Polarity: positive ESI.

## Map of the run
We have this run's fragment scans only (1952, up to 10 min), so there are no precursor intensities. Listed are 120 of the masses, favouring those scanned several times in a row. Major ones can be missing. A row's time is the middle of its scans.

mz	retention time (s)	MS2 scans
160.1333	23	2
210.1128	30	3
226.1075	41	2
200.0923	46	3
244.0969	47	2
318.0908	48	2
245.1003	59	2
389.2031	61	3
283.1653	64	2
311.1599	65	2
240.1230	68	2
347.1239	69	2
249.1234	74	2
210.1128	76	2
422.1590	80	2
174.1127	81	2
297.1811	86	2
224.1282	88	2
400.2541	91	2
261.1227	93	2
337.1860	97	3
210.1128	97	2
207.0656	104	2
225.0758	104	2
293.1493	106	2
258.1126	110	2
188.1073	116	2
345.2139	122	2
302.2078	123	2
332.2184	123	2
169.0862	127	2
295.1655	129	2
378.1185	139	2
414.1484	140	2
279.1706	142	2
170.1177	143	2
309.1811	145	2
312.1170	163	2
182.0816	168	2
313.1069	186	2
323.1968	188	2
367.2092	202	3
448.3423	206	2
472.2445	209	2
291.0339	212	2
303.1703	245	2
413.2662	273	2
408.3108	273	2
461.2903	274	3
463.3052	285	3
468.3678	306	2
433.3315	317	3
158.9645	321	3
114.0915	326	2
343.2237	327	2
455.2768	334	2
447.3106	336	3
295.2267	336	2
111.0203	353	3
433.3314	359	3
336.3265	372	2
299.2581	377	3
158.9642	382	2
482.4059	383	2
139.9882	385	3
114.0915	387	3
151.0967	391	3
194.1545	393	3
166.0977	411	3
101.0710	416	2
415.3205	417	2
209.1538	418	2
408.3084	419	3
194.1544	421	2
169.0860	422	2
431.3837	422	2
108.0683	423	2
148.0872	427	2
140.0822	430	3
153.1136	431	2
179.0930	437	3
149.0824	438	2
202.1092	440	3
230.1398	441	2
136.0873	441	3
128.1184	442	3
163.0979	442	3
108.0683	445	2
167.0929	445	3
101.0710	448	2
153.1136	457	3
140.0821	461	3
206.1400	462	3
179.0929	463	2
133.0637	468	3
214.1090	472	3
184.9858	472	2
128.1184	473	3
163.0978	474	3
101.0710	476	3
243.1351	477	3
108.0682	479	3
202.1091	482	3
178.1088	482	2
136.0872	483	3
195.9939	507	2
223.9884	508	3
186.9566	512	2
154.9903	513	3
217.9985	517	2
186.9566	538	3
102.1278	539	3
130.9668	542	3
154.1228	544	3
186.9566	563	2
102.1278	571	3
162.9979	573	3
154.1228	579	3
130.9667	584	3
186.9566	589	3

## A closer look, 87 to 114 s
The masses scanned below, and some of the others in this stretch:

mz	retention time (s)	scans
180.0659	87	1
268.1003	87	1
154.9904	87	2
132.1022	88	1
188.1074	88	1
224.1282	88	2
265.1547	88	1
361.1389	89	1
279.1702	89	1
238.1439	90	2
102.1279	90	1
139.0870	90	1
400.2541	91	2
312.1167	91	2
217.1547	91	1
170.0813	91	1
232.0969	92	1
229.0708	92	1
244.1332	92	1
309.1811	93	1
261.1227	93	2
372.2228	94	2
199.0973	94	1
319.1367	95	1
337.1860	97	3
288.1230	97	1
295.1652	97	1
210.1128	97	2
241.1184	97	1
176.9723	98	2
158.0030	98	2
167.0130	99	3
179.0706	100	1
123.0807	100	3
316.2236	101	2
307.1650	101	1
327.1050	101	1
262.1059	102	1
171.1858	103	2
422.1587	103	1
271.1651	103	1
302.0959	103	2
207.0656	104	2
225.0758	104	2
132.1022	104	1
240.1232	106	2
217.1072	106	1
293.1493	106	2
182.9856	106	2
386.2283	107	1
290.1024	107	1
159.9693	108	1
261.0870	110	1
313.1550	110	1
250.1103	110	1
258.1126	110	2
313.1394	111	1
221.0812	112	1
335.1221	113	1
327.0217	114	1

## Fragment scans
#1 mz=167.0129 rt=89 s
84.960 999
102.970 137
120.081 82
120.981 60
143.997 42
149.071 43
Probably not a sample metabolite as such: calcium adduct ion, CaC5H7N2O2+. (p = 0.86)

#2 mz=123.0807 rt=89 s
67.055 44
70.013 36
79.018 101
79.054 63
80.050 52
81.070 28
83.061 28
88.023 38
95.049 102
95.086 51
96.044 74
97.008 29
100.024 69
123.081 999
Ion C8H11O+, likely [M+H]+ of C8H10O; structure open.

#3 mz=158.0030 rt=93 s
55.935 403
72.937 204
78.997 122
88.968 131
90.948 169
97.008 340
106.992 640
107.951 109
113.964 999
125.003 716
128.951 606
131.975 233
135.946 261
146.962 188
Likely inorganic or metal-containing ion. A better scan would help confirm this. (p = 0.78)

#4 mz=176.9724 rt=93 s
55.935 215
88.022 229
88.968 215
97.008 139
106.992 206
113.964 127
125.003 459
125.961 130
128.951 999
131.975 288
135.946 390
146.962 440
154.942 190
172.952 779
Likely inorganic or metal-containing ion. (p = 0.80)

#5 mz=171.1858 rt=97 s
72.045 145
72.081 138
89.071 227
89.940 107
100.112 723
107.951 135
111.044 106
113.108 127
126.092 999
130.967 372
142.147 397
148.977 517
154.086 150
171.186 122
Ion C10H23N2+, likely [M+H]+ of C10H22N2; structure open. Some main peaks are unassigned, so the spectrum may be mixed.

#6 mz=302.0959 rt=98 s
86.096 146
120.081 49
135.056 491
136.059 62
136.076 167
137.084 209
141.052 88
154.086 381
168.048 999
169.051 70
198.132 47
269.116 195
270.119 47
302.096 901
[M+H]+ of C15H15N3O2S; best candidate, uncertain: Cc1c[nH]c(CSc2nc3ccc(O)cc3[nH]2)c(C)c1=O. (p = 0.57). Likely class: Benzimidazoles.
Peak formulas, by exact mass:
302.096: C15H16N3O2S+ (precursor)
269.116: C15H15N3O2+•
168.048: C8H10NOS+
154.086: C8H12NO2+
137.084: C8H11NO+•
136.076: C8H10NO+
135.056: C7H7N2O+
120.081: C8H10N+
Chance of each structure for C15H15N3O2S [M+H]+:
Cc1c[nH]c(CSc2nc3ccc(O)cc3[nH]2)c(C)c1=O, p=0.57
COc1ccnc(CSc2nc3c(O)cccc3[nH]2)c1C (in silico), p=0.04
not listed, p=0.39

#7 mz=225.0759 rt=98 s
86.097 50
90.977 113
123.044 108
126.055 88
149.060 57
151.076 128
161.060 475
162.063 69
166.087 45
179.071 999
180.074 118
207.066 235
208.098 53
Ion C11H13O5+, likely [M+H]+ of C11H12O5; structure open. (p = 0.97).
Peak formulas, by exact mass:
207.066: C11H11O4+ (H2O lost)
179.071: C10H11O3+ (CH2O2 lost)
161.060: C10H9O2+ (CH2O2 + H2O lost)
151.076: C9H11O2+ (C2H2O3 lost)
149.060: C9H9O2+ (C2H4O3 lost)
123.044: C7H7O2+

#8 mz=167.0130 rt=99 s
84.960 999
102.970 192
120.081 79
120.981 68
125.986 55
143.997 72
Likely inorganic or metal-containing ion. (p = 0.80)

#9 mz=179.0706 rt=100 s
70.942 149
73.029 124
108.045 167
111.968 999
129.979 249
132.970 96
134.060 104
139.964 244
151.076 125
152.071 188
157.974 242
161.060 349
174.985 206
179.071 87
The ion is C10H11O3+. May be an in-source fragment. Some main peaks are unassigned, so the spectrum may be mixed.

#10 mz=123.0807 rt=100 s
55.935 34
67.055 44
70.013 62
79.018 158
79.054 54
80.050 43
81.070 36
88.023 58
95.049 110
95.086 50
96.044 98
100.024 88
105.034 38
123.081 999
Ion C8H11O+, likely [M+H]+ of C8H10O; structure open.

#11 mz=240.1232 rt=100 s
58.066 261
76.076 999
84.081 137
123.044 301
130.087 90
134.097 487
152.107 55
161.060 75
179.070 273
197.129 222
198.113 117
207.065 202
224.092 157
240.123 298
The ion is C12H18NO4+. (p = 0.94).
Peak formulas, by exact mass:
240.123: C12H18NO4+ (precursor)
224.092: C11H14NO4+ (CH4 lost)
198.113: C10H16NO3+ (C2H2O lost)
179.070: C10H11O3+ (C2H7NO lost)
161.060: C10H9O2+
152.107: C9H14NO+ (C3H4O3 lost)
134.097: C9H12N+
130.087: C6H12NO2+
123.044: C7H7O2+
84.081: C5H10N+
76.076: C3H10NO+
58.066: C3H8N+

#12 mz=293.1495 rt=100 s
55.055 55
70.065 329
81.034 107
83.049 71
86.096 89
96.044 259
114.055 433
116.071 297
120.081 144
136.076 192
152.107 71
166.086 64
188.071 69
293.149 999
Best ion formula, uncertain: C15H21N2O4+. (p = 0.70).
Peak formulas, by exact mass:
293.149: C15H21N2O4+ (precursor)
188.071: C11H10NO2+
166.086: C9H12NO2+
152.107: C9H14NO+
136.076: C8H10NO+
120.081: C8H10N+
116.071: C5H10NO2+
114.055: C5H8NO2+
96.044: C5H6NO+
86.096: C5H12N+
83.049: C5H7O+
81.034: C5H5O+
70.065: C4H8N+
55.055: C4H7+

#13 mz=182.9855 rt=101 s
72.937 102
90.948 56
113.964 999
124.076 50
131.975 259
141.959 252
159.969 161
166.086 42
Likely inorganic or metal-containing ion. (p = 0.80)

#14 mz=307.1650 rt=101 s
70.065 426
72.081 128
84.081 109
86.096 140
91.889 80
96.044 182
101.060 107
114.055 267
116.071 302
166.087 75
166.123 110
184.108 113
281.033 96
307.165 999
Best ion formula, uncertain: C16H23N2O4+. (p = 0.79).
Peak formulas, by exact mass:
307.165: C16H23N2O4+ (precursor)
166.123: C10H16NO+
166.087: C9H12NO2+
116.071: C5H10NO2+
114.055: C5H8NO2+
101.060: C5H9O2+
96.044: C5H6NO+
86.096: C5H12N+
84.081: C5H10N+
72.081: C4H10N+
70.065: C4H8N+

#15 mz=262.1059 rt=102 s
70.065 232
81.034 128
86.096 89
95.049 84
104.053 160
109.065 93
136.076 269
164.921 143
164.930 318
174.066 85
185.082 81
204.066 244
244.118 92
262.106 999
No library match. Formula: undetermined. Low-mass fragments fit 136.076 C8H10NO+, 109.065 C7H9O+, 95.049 C6H7O+, 86.096 C5H12N+, 81.034 C5H5O+, 70.065 C4H8N+. Often a marker: 136.076 (tyrosine immonium), 86.096 (leucine or isoleucine immonium), 70.065 (proline immonium); isomers are possible.

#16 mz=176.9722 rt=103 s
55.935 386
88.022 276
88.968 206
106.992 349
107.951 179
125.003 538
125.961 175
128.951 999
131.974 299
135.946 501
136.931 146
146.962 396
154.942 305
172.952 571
Likely inorganic or metal-containing ion. (p = 0.80)

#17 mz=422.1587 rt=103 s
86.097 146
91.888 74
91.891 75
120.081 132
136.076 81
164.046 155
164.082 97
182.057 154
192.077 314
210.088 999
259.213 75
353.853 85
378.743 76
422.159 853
[M+H]+ of C19H24ClN5O4; best candidate, uncertain: O=c1n(CCCN2CCN(c3ccc(O)c(Cl)c3)CC2)nc2n1C=CC(O)C2O. (p = 0.60). Likely class: Diazinanes.
Peak formulas, by exact mass:
422.159: C19H25ClN5O4+ (precursor)
210.088: C9H12N3O3+
192.077: C9H10N3O2+
182.057: C7H8N3O3+
164.082: C8H10N3O+
164.046: C7H6N3O2+
136.076: C8H10NO+
120.081: C8H10N+
86.097: C5H12N+
Chance of each structure for C19H24ClN5O4 [M+H]+:
O=c1n(CCCN2CCN(c3ccc(O)c(Cl)c3)CC2)nc2n1C=CC(O)C2O, p=0.60
not listed, p=0.40

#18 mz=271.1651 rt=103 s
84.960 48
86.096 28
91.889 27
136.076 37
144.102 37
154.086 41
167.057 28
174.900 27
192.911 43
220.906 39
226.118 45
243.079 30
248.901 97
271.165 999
Best ion formula, uncertain: C13H23N2O4+. This ion alone may not settle the call.

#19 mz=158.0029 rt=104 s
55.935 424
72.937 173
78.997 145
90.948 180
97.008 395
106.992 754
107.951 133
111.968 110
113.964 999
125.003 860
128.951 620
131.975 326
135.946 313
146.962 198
Likely inorganic or metal-containing ion. A better scan would help confirm this. (p = 0.78)

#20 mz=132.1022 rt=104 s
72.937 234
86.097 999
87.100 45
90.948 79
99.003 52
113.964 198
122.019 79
Ion C6H14NO2+, likely [M+H]+ of C6H13NO2; structure open. (p = 0.99). Likely class: Carboxylic acids and derivatives.
Peak formulas, by exact mass:
86.097: C5H12N+ (CH2O2 lost)
Chance of each structure for C6H13NO2 [M+H]+:
Leucine, CC(C)CC(N)C(=O)O, p=0.29
Isoleucine, CCC(C)C(N)C(=O)O, p=0.12
Norleucine, CCCCC(N)C(=O)O, p=0.05
not listed, p=0.54

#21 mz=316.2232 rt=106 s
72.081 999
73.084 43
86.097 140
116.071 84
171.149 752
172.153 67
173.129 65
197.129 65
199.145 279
[M+H]+ of C15H29N3O4; probably CC(C)C(N)C(=O)NC(C(=O)NC(C(=O)O)C(C)C)C(C)C or a near isomer. (p = 0.71). Likely class: Polypeptides.
Peak formulas, by exact mass:
199.145: C10H19N2O2+
197.129: C10H17N2O2+
173.129: C8H17N2O2+
171.149: C9H19N2O+
116.071: C5H10NO2+
86.097: C5H12N+
72.081: C4H10N+

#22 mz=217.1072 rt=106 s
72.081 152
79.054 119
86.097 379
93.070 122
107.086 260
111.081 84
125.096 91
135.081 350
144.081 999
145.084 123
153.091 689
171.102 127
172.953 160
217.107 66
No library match. Formula: undetermined. Neutral losses: CH2O2 to 171.102, CH2O2 + H2O to 153.091. Low-mass fragments fit 171.102 C9H15O3+, 144.081 C10H10N+, 125.096 C8H13O+, 111.081 C7H11O+, 107.086 C8H11+, 93.070 C7H9+, 86.097 C5H12N+, 79.054 C6H7+, 72.081 C4H10N+. Often a marker: 86.097 (leucine or isoleucine immonium); isomers are possible.

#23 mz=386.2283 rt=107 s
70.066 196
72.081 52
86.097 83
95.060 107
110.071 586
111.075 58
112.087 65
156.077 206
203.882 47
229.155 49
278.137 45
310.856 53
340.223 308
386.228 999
Best ion formula, uncertain: C18H32N3O6+. (p = 0.89). Likely class: Carboxylic acids and derivatives.
Peak formulas, by exact mass:
386.228: C18H32N3O6+ (precursor)
340.223: C17H30N3O4+ (CH2O2 lost)
229.155: C11H21N2O3+
156.077: C6H10N3O2+
112.087: C5H10N3+
110.071: C5H8N3+
95.060: C5H7N2+
86.097: C5H12N+
72.081: C4H10N+
70.066: C4H8N+

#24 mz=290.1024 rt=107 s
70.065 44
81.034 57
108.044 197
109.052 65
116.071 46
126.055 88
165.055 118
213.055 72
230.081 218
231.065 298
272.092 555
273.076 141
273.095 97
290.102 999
The ion is C15H16NO5+. (p = 0.99).
Peak formulas, by exact mass:
290.102: C15H16NO5+ (precursor)
273.076: C15H13O5+ (NH3 lost)
272.092: C15H14NO4+ (H2O lost)
231.065: C13H11O4+ (C2H5NO lost)
230.081: C13H12NO3+ (C2H4O2 lost)
213.055: C13H9O3+ (C2H7NO2 lost)
165.055: C9H9O3+
126.055: C6H8NO2+
116.071: C5H10NO2+
109.052: C6H7NO+•
108.044: C6H6NO+
81.034: C5H5O+
70.065: C4H8N+

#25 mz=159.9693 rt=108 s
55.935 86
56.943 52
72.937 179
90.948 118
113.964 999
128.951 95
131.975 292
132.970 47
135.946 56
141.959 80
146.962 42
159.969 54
Likely inorganic or metal-containing ion. (p = 0.80)

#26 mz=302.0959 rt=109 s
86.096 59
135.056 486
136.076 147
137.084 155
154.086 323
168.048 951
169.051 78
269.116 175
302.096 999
[M+H]+ of C15H15N3O2S; best candidate, uncertain: Cc1c[nH]c(CSc2nc3ccc(O)cc3[nH]2)c(C)c1=O. (p = 0.58). Likely class: Benzimidazoles.
Peak formulas, by exact mass:
302.096: C15H16N3O2S+ (precursor)
269.116: C15H15N3O2+•
168.048: C8H10NOS+
154.086: C8H12NO2+
137.084: C8H11NO+•
136.076: C8H10NO+
135.056: C7H7N2O+
Chance of each structure for C15H15N3O2S [M+H]+:
Cc1c[nH]c(CSc2nc3ccc(O)cc3[nH]2)c(C)c1=O, p=0.58
COc1ccnc(CSc2nc3c(O)cccc3[nH]2)c1C (in silico), p=0.04
not listed, p=0.38

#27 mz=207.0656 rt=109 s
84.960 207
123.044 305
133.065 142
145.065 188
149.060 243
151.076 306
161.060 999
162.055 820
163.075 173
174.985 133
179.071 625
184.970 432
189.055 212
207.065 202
Comes out with scan 7, and together they fit one molecule, C11H12O5, as [M+H]+ there and [M+H-H2O]+ here. So this ion is probably C11H11O4+.
Peak formulas, by exact mass:
207.065: C11H11O4+ (precursor)
189.055: C11H9O3+ (H2O lost)
179.071: C10H11O3+ (CO lost)
163.075: C10H11O2+ (CO2 lost)
161.060: C10H9O2+ (CH2O2 lost)
151.076: C9H11O2+ (C2O2 lost)
149.060: C9H9O2+ (C2H2O2 lost)
145.065: C10H9O+ (CH2O3 lost)
133.065: C9H9O+ (C2H2O3 lost)
123.044: C7H7O2+ (C4H4O2 lost)

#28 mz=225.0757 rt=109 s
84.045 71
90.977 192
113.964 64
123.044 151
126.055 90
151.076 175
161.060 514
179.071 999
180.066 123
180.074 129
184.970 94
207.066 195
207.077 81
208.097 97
Ion C11H13O5+, likely [M+H]+ of C11H12O5; structure open. (p = 0.95).
Peak formulas, by exact mass:
207.066: C11H11O4+ (H2O lost)
179.071: C10H11O3+ (CH2O2 lost)
161.060: C10H9O2+ (CH2O2 + H2O lost)
151.076: C9H11O2+ (C2H2O3 lost)
123.044: C7H7O2+

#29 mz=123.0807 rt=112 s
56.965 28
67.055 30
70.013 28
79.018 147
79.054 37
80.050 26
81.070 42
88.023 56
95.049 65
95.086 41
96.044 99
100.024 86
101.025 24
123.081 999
Ion C8H11O+, likely [M+H]+ of C8H10O; structure open.

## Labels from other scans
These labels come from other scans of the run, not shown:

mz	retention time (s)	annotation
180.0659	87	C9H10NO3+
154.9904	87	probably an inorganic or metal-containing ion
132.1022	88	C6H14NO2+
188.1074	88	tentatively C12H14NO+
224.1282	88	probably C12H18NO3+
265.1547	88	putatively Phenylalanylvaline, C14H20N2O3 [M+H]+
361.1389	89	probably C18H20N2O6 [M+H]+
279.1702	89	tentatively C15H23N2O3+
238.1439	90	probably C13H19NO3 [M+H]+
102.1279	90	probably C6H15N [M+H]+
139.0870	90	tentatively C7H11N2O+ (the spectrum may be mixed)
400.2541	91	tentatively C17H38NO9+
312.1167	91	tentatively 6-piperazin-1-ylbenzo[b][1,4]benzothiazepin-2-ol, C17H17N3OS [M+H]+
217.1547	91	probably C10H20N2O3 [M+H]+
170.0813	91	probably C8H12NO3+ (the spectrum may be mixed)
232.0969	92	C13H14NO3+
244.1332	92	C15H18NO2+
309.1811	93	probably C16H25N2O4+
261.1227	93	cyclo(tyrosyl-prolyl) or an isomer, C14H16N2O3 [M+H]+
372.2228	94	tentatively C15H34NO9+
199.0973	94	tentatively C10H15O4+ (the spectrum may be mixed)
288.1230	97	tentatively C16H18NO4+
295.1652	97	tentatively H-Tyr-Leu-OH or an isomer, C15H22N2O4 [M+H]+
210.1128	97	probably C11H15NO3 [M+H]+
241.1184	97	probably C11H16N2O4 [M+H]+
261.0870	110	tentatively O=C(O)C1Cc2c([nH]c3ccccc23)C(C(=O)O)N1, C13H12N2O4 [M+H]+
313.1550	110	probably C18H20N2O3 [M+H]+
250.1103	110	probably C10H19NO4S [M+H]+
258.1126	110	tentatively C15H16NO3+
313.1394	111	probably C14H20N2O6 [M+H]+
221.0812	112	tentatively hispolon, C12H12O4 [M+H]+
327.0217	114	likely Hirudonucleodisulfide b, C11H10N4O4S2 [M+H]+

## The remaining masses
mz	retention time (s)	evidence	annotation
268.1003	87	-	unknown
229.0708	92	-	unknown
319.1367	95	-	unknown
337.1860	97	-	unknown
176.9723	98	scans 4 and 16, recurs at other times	probably an inorganic or metal-containing ion (perhaps background, or a peak's tail)
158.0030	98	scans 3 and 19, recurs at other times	probably an inorganic or metal-containing ion (perhaps background, or a peak's tail)
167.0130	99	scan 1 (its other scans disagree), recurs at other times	probably a calcium adduct ion (perhaps background, or a peak's tail)
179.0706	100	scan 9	probably C10H11O3+ (the spectrum may be mixed)
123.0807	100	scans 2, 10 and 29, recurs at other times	probably C8H10O [M+H]+ (perhaps background, or a peak's tail)
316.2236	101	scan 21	likely CC(C)C(N)C(=O)NC(C(=O)NC(C(=O)O)C(C)C)C(C)C or an isomer, C15H29N3O4 [M+H]+
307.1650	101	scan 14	tentatively C16H23N2O4+
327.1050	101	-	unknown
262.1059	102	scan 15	unknown
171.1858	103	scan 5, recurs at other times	probably C10H22N2 [M+H]+ (the spectrum may be mixed) (perhaps background, or a peak's tail)
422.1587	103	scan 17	tentatively O=c1n(CCCN2CCN(c3ccc(O)c(Cl)c3)CC2)nc2n1C=CC(O)C2O, C19H24ClN5O4 [M+H]+
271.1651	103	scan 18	tentatively C13H23N2O4+
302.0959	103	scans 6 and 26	tentatively Cc1c[nH]c(CSc2nc3ccc(O)cc3[nH]2)c(C)c1=O, C15H15N3O2S [M+H]+
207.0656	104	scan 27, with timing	probably [M+H-H2O]+ of the molecule that gives 225.0758 (C11H12O5)
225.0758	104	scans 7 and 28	probably C11H12O5 [M+H]+
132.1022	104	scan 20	probably C6H13NO2 [M+H]+
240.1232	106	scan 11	C12H18NO4+
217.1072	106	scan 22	unknown
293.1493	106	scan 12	tentatively C15H21N2O4+
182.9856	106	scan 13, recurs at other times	probably an inorganic or metal-containing ion (perhaps background, or a peak's tail)
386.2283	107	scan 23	tentatively C18H32N3O6+
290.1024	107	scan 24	C15H16NO5+
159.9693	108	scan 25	probably an inorganic or metal-containing ion
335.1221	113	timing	probably [M+Na]+ of the molecule that gives 313.1394 (C14H20N2O6)

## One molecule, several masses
- At 104 s, 2 masses probably come from one molecule, C11H12O5: 225.0758 [M+H]+ and 207.0656 [M+H-H2O]+.
- At 111 s, 2 masses probably come from one molecule, C14H20N2O6: 313.1394 [M+H]+ and 335.1221 [M+Na]+.